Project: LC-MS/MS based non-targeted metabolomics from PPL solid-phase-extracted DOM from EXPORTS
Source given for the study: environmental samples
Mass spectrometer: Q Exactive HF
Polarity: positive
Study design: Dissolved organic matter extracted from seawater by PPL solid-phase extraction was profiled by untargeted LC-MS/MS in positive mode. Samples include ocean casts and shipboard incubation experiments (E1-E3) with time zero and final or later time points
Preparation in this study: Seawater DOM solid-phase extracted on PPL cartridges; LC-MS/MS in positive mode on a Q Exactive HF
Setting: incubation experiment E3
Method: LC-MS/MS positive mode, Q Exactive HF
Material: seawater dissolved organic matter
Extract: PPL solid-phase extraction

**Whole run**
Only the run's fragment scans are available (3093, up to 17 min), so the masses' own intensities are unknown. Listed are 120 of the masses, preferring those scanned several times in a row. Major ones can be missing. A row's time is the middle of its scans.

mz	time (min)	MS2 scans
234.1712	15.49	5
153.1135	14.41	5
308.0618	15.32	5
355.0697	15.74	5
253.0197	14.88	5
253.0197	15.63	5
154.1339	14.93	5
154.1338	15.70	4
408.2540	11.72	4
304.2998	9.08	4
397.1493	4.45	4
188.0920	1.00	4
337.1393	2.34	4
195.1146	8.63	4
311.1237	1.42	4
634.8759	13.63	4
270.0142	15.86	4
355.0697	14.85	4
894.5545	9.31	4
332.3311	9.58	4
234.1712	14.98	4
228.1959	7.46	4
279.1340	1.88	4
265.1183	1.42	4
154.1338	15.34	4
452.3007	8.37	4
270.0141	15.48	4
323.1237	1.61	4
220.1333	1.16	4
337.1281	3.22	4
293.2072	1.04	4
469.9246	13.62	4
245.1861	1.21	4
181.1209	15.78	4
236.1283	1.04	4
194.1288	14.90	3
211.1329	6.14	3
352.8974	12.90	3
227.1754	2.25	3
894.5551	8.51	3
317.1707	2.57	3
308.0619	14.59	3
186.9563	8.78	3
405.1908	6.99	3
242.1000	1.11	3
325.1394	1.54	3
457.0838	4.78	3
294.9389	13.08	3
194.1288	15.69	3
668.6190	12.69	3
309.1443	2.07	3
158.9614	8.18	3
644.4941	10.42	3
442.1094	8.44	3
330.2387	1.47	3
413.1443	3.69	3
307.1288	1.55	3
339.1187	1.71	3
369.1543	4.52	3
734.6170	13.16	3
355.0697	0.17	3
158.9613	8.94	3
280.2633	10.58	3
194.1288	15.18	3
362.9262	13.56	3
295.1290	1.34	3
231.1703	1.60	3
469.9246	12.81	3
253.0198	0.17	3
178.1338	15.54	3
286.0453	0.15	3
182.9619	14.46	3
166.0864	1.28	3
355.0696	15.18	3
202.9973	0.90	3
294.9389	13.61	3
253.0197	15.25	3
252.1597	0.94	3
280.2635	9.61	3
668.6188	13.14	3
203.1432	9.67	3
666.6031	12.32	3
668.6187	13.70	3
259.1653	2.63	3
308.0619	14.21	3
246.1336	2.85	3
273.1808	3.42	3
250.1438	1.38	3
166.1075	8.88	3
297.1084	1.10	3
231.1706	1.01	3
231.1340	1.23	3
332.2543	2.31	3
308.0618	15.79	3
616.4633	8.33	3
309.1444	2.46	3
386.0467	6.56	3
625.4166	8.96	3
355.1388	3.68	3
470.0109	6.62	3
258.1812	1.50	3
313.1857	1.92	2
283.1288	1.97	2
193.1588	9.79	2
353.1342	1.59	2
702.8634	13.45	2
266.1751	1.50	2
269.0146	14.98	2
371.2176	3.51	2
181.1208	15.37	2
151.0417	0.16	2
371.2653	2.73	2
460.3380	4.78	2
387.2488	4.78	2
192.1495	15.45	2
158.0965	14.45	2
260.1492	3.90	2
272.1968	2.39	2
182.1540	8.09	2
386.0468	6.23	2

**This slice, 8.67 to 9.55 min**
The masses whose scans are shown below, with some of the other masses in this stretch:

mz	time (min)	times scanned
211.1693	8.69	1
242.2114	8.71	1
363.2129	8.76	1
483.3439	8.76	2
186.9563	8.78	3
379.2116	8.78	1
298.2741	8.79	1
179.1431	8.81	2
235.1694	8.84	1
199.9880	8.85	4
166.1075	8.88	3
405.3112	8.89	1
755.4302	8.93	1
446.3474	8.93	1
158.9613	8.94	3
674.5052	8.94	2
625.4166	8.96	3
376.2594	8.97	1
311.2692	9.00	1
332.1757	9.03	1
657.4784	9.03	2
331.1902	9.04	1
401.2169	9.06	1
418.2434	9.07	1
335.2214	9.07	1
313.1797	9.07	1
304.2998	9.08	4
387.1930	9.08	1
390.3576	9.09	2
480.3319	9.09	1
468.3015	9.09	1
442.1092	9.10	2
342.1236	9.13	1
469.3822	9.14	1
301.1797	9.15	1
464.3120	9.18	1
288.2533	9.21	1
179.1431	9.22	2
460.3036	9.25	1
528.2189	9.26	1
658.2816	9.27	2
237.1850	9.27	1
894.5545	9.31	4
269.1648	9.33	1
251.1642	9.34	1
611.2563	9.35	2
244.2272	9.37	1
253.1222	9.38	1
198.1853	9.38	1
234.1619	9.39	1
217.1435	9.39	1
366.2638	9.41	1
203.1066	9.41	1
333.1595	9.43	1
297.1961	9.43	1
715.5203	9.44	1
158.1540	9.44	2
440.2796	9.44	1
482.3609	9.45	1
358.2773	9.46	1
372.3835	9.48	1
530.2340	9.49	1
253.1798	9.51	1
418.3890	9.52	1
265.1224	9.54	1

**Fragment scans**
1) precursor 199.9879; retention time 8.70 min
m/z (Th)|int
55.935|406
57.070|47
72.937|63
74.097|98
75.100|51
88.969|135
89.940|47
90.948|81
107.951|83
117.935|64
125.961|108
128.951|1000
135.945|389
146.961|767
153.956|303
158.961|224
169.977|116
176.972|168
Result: Reads as inorganic or metal-containing ion.

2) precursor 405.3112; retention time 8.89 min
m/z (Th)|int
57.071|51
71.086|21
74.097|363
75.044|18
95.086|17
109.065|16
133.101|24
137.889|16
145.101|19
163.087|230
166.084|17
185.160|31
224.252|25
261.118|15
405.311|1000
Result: Formula C24H40N2O3 ([M+H]+), rings plus double bonds: 6. No structure assigned.
Assigned peaks: 57.071 = C4H9+; 71.086 = C5H11+; 74.097 = C4H12N+; 75.044 = C3H7O2+; 95.086 = C7H11+; 109.065 = C7H9O+; 133.101 = C10H13+; 145.101 = C11H13+; 163.087 = C9H11N2O+; 405.311 = C24H41N2O3+ precursor

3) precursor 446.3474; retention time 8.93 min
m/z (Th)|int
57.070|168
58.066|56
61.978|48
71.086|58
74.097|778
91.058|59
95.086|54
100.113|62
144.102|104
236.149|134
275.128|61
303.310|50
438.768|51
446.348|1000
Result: Lipid: LDGTS 14:0 (C24H47NO6, [M+H]+).
Assigned peaks: 57.070 = C4H9+; 58.066 = C3H8N+; 71.086 = C5H11+; 74.097 = C4H12N+; 95.086 = C7H11+; 100.113 = C6H14N+; 144.102 = C7H14NO2+; 236.149 = C10H22NO5+; 446.348 = C24H48NO6+ precursor

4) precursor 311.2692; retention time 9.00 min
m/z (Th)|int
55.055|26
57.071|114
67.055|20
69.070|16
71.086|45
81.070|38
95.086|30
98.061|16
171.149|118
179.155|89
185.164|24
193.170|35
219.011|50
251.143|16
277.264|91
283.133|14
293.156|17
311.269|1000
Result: Tentative composition C18H35N2O2+.
Assigned peaks: 55.055 = C4H7+; 57.071 = C4H9+; 67.055 = C5H7+; 69.070 = C5H9+; 71.086 = C5H11+; 81.070 = C6H9+; 95.086 = C7H11+; 98.061 = C5H8NO+; 171.149 = C9H19N2O+; 179.155 = C11H19N2+; 193.170 = C12H21N2+; 311.269 = C18H35N2O2+ precursor

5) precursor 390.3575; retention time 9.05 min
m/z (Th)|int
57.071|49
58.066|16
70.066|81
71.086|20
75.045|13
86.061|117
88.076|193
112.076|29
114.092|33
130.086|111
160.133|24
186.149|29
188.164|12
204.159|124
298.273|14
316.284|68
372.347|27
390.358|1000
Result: Ion formula C22H48NO4+; adduct and structure open.
Assigned peaks: 57.071 = C4H9+; 58.066 = C3H8N+; 70.066 = C4H8N+; 71.086 = C5H11+; 75.045 = C3H7O2+; 86.061 = C4H8NO+; 88.076 = C4H10NO+; 112.076 = C6H10NO+; 114.092 = C6H12NO+; 130.086 = C6H12NO2+; 160.133 = C8H18NO2+; 186.149 = C10H20NO2+; 188.164 = C10H22NO2+; 204.159 = C10H22NO3+; 372.347 = C22H46NO3+ (loss of H2O); 390.358 = C22H48NO4+ precursor

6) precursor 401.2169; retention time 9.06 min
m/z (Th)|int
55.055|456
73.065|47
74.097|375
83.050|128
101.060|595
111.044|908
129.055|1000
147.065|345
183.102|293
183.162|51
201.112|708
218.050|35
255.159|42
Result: Ion formula C20H33O8+; adduct and structure open. Class: Carboxylic acids and derivatives.
Assigned peaks: 55.055 = C4H7+; 73.065 = C4H9O+; 83.050 = C5H7O+; 101.060 = C5H9O2+; 111.044 = C6H7O2+; 129.055 = C6H9O3+; 147.065 = C6H11O4+; 183.102 = C10H15O3+; 201.112 = C10H17O4+; 255.159 = C14H23O4+

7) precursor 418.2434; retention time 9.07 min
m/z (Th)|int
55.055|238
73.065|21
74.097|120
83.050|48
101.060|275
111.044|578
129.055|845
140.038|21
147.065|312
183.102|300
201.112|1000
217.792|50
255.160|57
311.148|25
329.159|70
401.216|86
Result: Ion formula C20H36NO8+; adduct and structure open.
Assigned peaks: 55.055 = C4H7+; 83.050 = C5H7O+; 101.060 = C5H9O2+; 111.044 = C6H7O2+; 129.055 = C6H9O3+; 147.065 = C6H11O4+; 183.102 = C10H15O3+; 201.112 = C10H17O4+; 255.160 = C14H23O4+

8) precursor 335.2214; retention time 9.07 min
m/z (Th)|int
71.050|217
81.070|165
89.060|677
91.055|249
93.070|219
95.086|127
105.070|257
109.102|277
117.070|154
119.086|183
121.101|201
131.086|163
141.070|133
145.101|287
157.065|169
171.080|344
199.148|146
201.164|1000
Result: Ion C20H31O4+, likely [M+H]+ of C20H30O4; structure open.
Possible structures for C20H30O4 [M+H]+ (probability): 8% CC(C)C1(O)C=C2C(=O)CC3C(C)(C(=O)O)CCCC3(C)C2CC1; 4% CC1(C(=O)O)CCCC2(C)C3CC4OC(C)(C)C4(O)C=C3CCC12; 88% other
Assigned peaks: 71.050 = C4H7O+; 81.070 = C6H9+; 91.055 = C7H7+; 93.070 = C7H9+; 95.086 = C7H11+; 105.070 = C8H9+; 109.102 = C8H13+; 117.070 = C9H9+; 119.086 = C9H11+; 121.101 = C9H13+; 131.086 = C10H11+; 141.070 = C11H9+; 145.101 = C11H13+; 157.065 = C11H9O+; 171.080 = C12H11O+; 199.148 = C15H19+; 201.164 = C15H21+

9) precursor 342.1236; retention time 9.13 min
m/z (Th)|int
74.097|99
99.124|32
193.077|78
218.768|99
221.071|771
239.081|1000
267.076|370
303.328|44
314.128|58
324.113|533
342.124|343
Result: Ion C21H16N3O2+, likely [M+H]+ of C21H15N3O2; structure open.
Possible structures for C21H15N3O2 [M+H]+ (probability): 21% 4-oxo-N,1-diphenylcinnoline-3-carboxamide, O=C(Nc1ccccc1)c1nn(-c2ccccc2)c2ccccc2c1=O; 10% O=C(Nc1ccccc1)c1nc2ccccc2n(-c2ccccc2)c1=O (in silico); 69% other
Assigned peaks: 193.077 = C13H9N2+; 221.071 = C14H9N2O+; 239.081 = C14H11N2O2+; 342.124 = C21H16N3O2+ precursor

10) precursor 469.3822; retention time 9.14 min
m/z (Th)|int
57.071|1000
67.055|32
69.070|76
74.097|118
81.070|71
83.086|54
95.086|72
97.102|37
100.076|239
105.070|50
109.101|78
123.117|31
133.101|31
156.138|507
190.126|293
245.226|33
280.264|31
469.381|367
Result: By mass alone: 156.138 C9H18NO+, 109.101 C8H13+, 100.076 C5H10NO+, 95.086 C7H11+, 83.086 C6H11+, 81.070 C6H9+, 74.097 C4H12N+, 69.070 C5H9+.

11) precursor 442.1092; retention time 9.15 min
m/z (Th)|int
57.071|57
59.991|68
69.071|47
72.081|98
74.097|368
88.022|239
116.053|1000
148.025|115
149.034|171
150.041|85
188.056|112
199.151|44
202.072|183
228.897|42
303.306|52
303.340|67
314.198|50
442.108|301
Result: By mass alone: 74.097 C4H12N+, 72.081 C4H10N+, 57.071 C4H9+.

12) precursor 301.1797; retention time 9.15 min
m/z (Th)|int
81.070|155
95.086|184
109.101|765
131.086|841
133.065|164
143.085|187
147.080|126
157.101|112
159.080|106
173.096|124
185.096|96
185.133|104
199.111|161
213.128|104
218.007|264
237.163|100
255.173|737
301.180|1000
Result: Ion C19H25O3+, likely [M+H]+ of C19H24O3; structure open. Class: Prenol lipids.
Possible structures for C19H24O3 [M+H]+ (probability): 49% Angustanoic acid G, CC(=O)c1ccc2c(c1)CCC1C(C)(C(=O)O)CCCC21C; 51% other
Assigned peaks: 81.070 = C6H9+; 95.086 = C7H11+; 109.101 = C8H13+; 131.086 = C10H11+; 133.065 = C9H9O+; 143.085 = C11H11+; 147.080 = C10H11O+; 157.101 = C12H13+; 173.096 = C12H13O+; 185.096 = C13H13O+; 185.133 = C14H17+; 199.111 = C14H15O+; 213.128 = C15H17O+ (loss of C4H8O2); 301.180 = C19H25O3+ precursor

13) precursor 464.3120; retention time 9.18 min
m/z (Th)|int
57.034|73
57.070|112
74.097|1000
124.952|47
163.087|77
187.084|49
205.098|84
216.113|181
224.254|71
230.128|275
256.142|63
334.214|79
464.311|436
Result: By mass alone: 163.087 C9H11N2O+, 74.097 C4H12N+, 57.070 C4H9+.

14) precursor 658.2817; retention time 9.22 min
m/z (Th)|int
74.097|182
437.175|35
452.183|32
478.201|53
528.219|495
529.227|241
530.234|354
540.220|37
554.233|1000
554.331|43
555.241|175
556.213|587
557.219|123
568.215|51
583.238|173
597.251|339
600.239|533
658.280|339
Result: Tentative formulas, best first: C41H40NO7+, score 0.10. By mass alone: 74.097 C4H12N+.

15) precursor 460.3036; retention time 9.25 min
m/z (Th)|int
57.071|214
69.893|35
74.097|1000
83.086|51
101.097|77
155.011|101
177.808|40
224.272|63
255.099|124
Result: By mass alone: 83.086 C6H11+, 74.097 C4H12N+.

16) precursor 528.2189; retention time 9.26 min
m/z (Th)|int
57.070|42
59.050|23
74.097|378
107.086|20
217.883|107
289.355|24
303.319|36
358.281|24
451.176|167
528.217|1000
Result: Tentative formulas, best first: C26H35NNaO9+, score 0.14. By mass alone: 107.086 C8H11+, 74.097 C4H12N+, 59.050 C3H7O+, 57.070 C4H9+.

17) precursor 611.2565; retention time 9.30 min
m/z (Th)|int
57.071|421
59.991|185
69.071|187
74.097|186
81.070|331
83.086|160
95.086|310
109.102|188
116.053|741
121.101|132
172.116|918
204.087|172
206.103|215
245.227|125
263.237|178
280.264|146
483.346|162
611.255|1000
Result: By mass alone: 121.101 C9H13+, 109.102 C8H13+, 95.086 C7H11+, 83.086 C6H11+, 81.070 C6H9+, 74.097 C4H12N+.

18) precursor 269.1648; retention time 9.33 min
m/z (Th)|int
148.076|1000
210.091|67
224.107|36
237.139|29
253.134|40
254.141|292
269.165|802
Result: C17H20N2O, seen as [M+H]+. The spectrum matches Michler`s ketone, CN(C)c1ccc(C(=O)c2ccc(N(C)C)cc2)cc1 (MSI level 2).
Assigned peaks: 148.076 = C9H10NO+ (piece *C(=O)c1ccc(N(C)C)cc1); 210.091 = C14H12NO+ (loss of C3H9N); 224.107 = C15H14NO+ (loss of C2H7N); 253.134 = C16H17N2O+ (loss of CH4); 254.141 = C16H18N2O+•; 269.165 = C17H21N2O+ precursor

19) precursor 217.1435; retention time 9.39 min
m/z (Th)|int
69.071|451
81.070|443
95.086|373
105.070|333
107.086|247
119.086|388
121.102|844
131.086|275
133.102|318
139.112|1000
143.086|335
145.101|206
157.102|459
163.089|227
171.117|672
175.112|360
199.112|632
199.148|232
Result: Ion C11H21O4+, likely [M+H]+ of C11H20O4; structure open.
Assigned peaks: 69.071 = C5H9+; 81.070 = C6H9+; 95.086 = C7H11+; 105.070 = C8H9+; 107.086 = C8H11+; 119.086 = C9H11+; 121.102 = C9H13+; 131.086 = C10H11+; 133.102 = C10H13+; 139.112 = C9H15O+ (loss of C2H6O3); 145.101 = C11H13+

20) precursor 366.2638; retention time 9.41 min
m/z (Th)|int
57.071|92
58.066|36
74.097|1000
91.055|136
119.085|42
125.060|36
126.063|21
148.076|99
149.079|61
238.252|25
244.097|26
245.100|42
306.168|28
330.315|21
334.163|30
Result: Ion formula C21H36NO4+; adduct and structure open.
Assigned peaks: 57.071 = C4H9+; 74.097 = C4H12N+; 91.055 = C7H7+; 119.085 = C9H11+; 148.076 = C9H10NO+

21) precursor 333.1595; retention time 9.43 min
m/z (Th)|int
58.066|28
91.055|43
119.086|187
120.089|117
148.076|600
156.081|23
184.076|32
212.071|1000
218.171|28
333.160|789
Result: Ion C21H21N2O2+, likely [M+H]+ of C21H20N2O2; structure open.
Assigned peaks: 91.055 = C7H7+; 119.086 = C9H11+; 148.076 = C9H10NO+; 212.071 = C13H10NO2+; 333.160 = C21H21N2O2+ precursor

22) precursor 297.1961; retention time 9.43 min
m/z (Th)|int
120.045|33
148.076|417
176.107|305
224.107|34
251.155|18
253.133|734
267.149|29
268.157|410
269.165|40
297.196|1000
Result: Ion C19H25N2O+, likely [M+H]+ of C19H24N2O; structure open. Class: Benzene and substituted derivatives.
Assigned peaks: 120.045 = C7H6NO+; 148.076 = C9H10NO+; 176.107 = C11H14NO+; 224.107 = C15H14NO+ (loss of C4H11N); 253.133 = C16H17N2O+ (loss of C3H8); 268.157 = C17H20N2O+•; 269.165 = C17H21N2O+ (loss of C2H4); 297.196 = C19H25N2O+ precursor

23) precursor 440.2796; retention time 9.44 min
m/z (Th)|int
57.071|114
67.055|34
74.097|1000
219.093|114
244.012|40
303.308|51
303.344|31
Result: Tentative composition C27H38NO4+.
Assigned peaks: 57.071 = C4H9+; 74.097 = C4H12N+

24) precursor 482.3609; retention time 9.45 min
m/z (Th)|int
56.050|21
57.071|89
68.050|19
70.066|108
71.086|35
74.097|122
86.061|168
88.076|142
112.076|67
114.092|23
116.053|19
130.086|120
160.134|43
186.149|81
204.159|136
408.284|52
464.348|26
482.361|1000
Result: Tentative composition C24H53NO6P+. The call may need more than this one scan.
Assigned peaks: 56.050 = C3H6N+; 57.071 = C4H9+; 68.050 = C4H6N+; 70.066 = C4H8N+; 71.086 = C5H11+; 74.097 = C4H12N+; 86.061 = C4H8NO+; 88.076 = C4H10NO+; 112.076 = C6H10NO+; 114.092 = C6H12NO+; 130.086 = C6H12NO2+; 160.134 = C8H18NO2+; 186.149 = C10H20NO2+; 204.159 = C10H22NO3+; 482.361 = C24H53NO6P+ precursor

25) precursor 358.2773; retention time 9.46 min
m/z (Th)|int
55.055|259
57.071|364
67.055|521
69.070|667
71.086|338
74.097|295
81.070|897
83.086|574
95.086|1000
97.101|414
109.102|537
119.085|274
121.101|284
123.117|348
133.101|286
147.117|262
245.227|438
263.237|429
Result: Tentative formulas, best first: C20H40NO2S+, score 0.88. Top candidate: [M+H]+ of C20H39NO2S. Under C20H40NO2S+: fragment formulas: 263.237 C18H31O+, 245.227 C18H29+, 147.117 C11H15+, 133.101 C10H13+, 123.117 C9H15+, 121.101 C9H13+, 119.085 C9H11+, 109.102 C8H13+, 97.101 C7H13+, 95.086 C7H11+, 83.086 C6H11+, 81.070 C6H9+, 74.097 C4H12N+, 71.086 C5H11+, 69.070 C5H9+, 67.055 C5H7+, 57.071 C4H9+, 55.055 C4H7+.

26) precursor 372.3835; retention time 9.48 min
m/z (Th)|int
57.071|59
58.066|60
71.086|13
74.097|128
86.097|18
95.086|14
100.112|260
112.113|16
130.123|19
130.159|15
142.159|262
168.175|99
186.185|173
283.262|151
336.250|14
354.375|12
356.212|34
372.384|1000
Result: Ion C23H50NO2+, likely [M+H]+ of C23H49NO2; structure open.
Assigned peaks: 57.071 = C4H9+; 58.066 = C3H8N+; 71.086 = C5H11+; 74.097 = C4H12N+; 86.097 = C5H12N+; 95.086 = C7H11+; 100.112 = C6H14N+; 112.113 = C7H14N+; 130.123 = C7H16NO+; 130.159 = C8H20N+; 142.159 = C9H20N+; 168.175 = C11H22N+; 186.185 = C11H24NO+; 354.375 = C23H48NO+ (loss of H2O); 372.384 = C23H50NO2+ precursor

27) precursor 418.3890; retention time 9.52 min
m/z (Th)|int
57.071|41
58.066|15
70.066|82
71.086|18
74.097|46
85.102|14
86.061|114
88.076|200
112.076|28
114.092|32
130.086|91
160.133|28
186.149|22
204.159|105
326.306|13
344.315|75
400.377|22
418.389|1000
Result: Ion C24H52NO4+, likely [M+H]+ of C24H51NO4; structure open. Class: Organooxygen compounds.
Assigned peaks: 57.071 = C4H9+; 58.066 = C3H8N+; 70.066 = C4H8N+; 71.086 = C5H11+; 74.097 = C4H12N+; 85.102 = C6H13+; 86.061 = C4H8NO+; 88.076 = C4H10NO+; 112.076 = C6H10NO+; 114.092 = C6H12NO+; 130.086 = C6H12NO2+; 160.133 = C8H18NO2+; 186.149 = C10H20NO2+; 204.159 = C10H22NO3+; 418.389 = C24H52NO4+ precursor

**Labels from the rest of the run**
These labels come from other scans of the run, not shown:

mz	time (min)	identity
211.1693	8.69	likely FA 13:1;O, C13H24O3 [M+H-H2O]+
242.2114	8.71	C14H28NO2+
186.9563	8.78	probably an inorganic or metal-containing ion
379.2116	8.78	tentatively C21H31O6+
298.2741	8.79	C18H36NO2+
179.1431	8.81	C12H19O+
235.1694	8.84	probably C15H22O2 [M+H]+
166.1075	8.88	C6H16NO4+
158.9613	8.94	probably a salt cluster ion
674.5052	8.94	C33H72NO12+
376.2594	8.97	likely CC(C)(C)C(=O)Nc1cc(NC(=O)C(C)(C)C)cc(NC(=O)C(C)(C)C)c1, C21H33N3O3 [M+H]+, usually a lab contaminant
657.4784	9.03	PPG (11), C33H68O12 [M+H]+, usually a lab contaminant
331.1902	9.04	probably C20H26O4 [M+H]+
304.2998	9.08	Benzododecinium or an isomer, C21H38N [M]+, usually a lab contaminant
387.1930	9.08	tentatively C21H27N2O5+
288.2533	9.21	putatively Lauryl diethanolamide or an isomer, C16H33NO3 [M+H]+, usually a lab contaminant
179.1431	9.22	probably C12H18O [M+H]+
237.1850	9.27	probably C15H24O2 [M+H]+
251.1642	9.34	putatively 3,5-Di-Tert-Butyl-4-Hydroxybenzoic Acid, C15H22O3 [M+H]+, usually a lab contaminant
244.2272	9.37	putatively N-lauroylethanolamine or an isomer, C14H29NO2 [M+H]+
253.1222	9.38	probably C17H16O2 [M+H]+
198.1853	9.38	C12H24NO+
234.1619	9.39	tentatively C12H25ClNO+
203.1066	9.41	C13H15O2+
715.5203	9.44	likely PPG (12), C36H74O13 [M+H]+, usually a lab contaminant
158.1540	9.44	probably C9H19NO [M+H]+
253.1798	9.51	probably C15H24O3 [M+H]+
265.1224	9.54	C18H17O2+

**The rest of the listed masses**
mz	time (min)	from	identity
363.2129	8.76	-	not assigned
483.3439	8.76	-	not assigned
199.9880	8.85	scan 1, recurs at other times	probably an inorganic or metal-containing ion (perhaps background, or a peak's tail)
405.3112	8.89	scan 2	probably C24H40N2O3 [M+H]+
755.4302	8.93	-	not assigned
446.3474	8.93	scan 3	LDGTS 14:0, C24H47NO6 [M+H]+
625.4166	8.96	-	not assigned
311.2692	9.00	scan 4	tentatively C18H35N2O2+
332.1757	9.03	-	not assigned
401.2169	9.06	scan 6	C20H33O8+
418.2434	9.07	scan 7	C20H36NO8+
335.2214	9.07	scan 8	probably C20H30O4 [M+H]+
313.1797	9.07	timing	probably [M+H-H2O]+ of the molecule that gives 331.1902 (C20H26O4)
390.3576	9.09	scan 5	C22H48NO4+
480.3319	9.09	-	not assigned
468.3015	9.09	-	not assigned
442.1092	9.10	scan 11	not assigned
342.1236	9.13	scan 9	probably C21H15N3O2 [M+H]+
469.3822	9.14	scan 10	not assigned
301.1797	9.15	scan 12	probably C19H24O3 [M+H]+
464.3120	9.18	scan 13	not assigned
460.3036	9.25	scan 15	not assigned
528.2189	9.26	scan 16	not assigned
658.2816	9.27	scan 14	not assigned
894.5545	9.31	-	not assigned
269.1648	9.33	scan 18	putatively Michler`s ketone, C17H20N2O [M+H]+, usually a lab contaminant
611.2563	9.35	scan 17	not assigned
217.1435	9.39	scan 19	probably C11H20O4 [M+H]+
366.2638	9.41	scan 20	C21H36NO4+
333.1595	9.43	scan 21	probably C21H20N2O2 [M+H]+
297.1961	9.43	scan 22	probably C19H24N2O [M+H]+
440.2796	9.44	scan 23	tentatively C27H38NO4+
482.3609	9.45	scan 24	tentatively C24H53NO6P+
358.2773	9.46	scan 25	not assigned
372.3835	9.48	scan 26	probably C23H49NO2 [M+H]+
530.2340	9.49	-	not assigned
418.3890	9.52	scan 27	probably C24H51NO4 [M+H]+

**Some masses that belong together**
- At 9.04 min, 2 masses probably come from one molecule, C20H26O4: 331.1902 [M+H]+ and 313.1797 [M+H-H2O]+.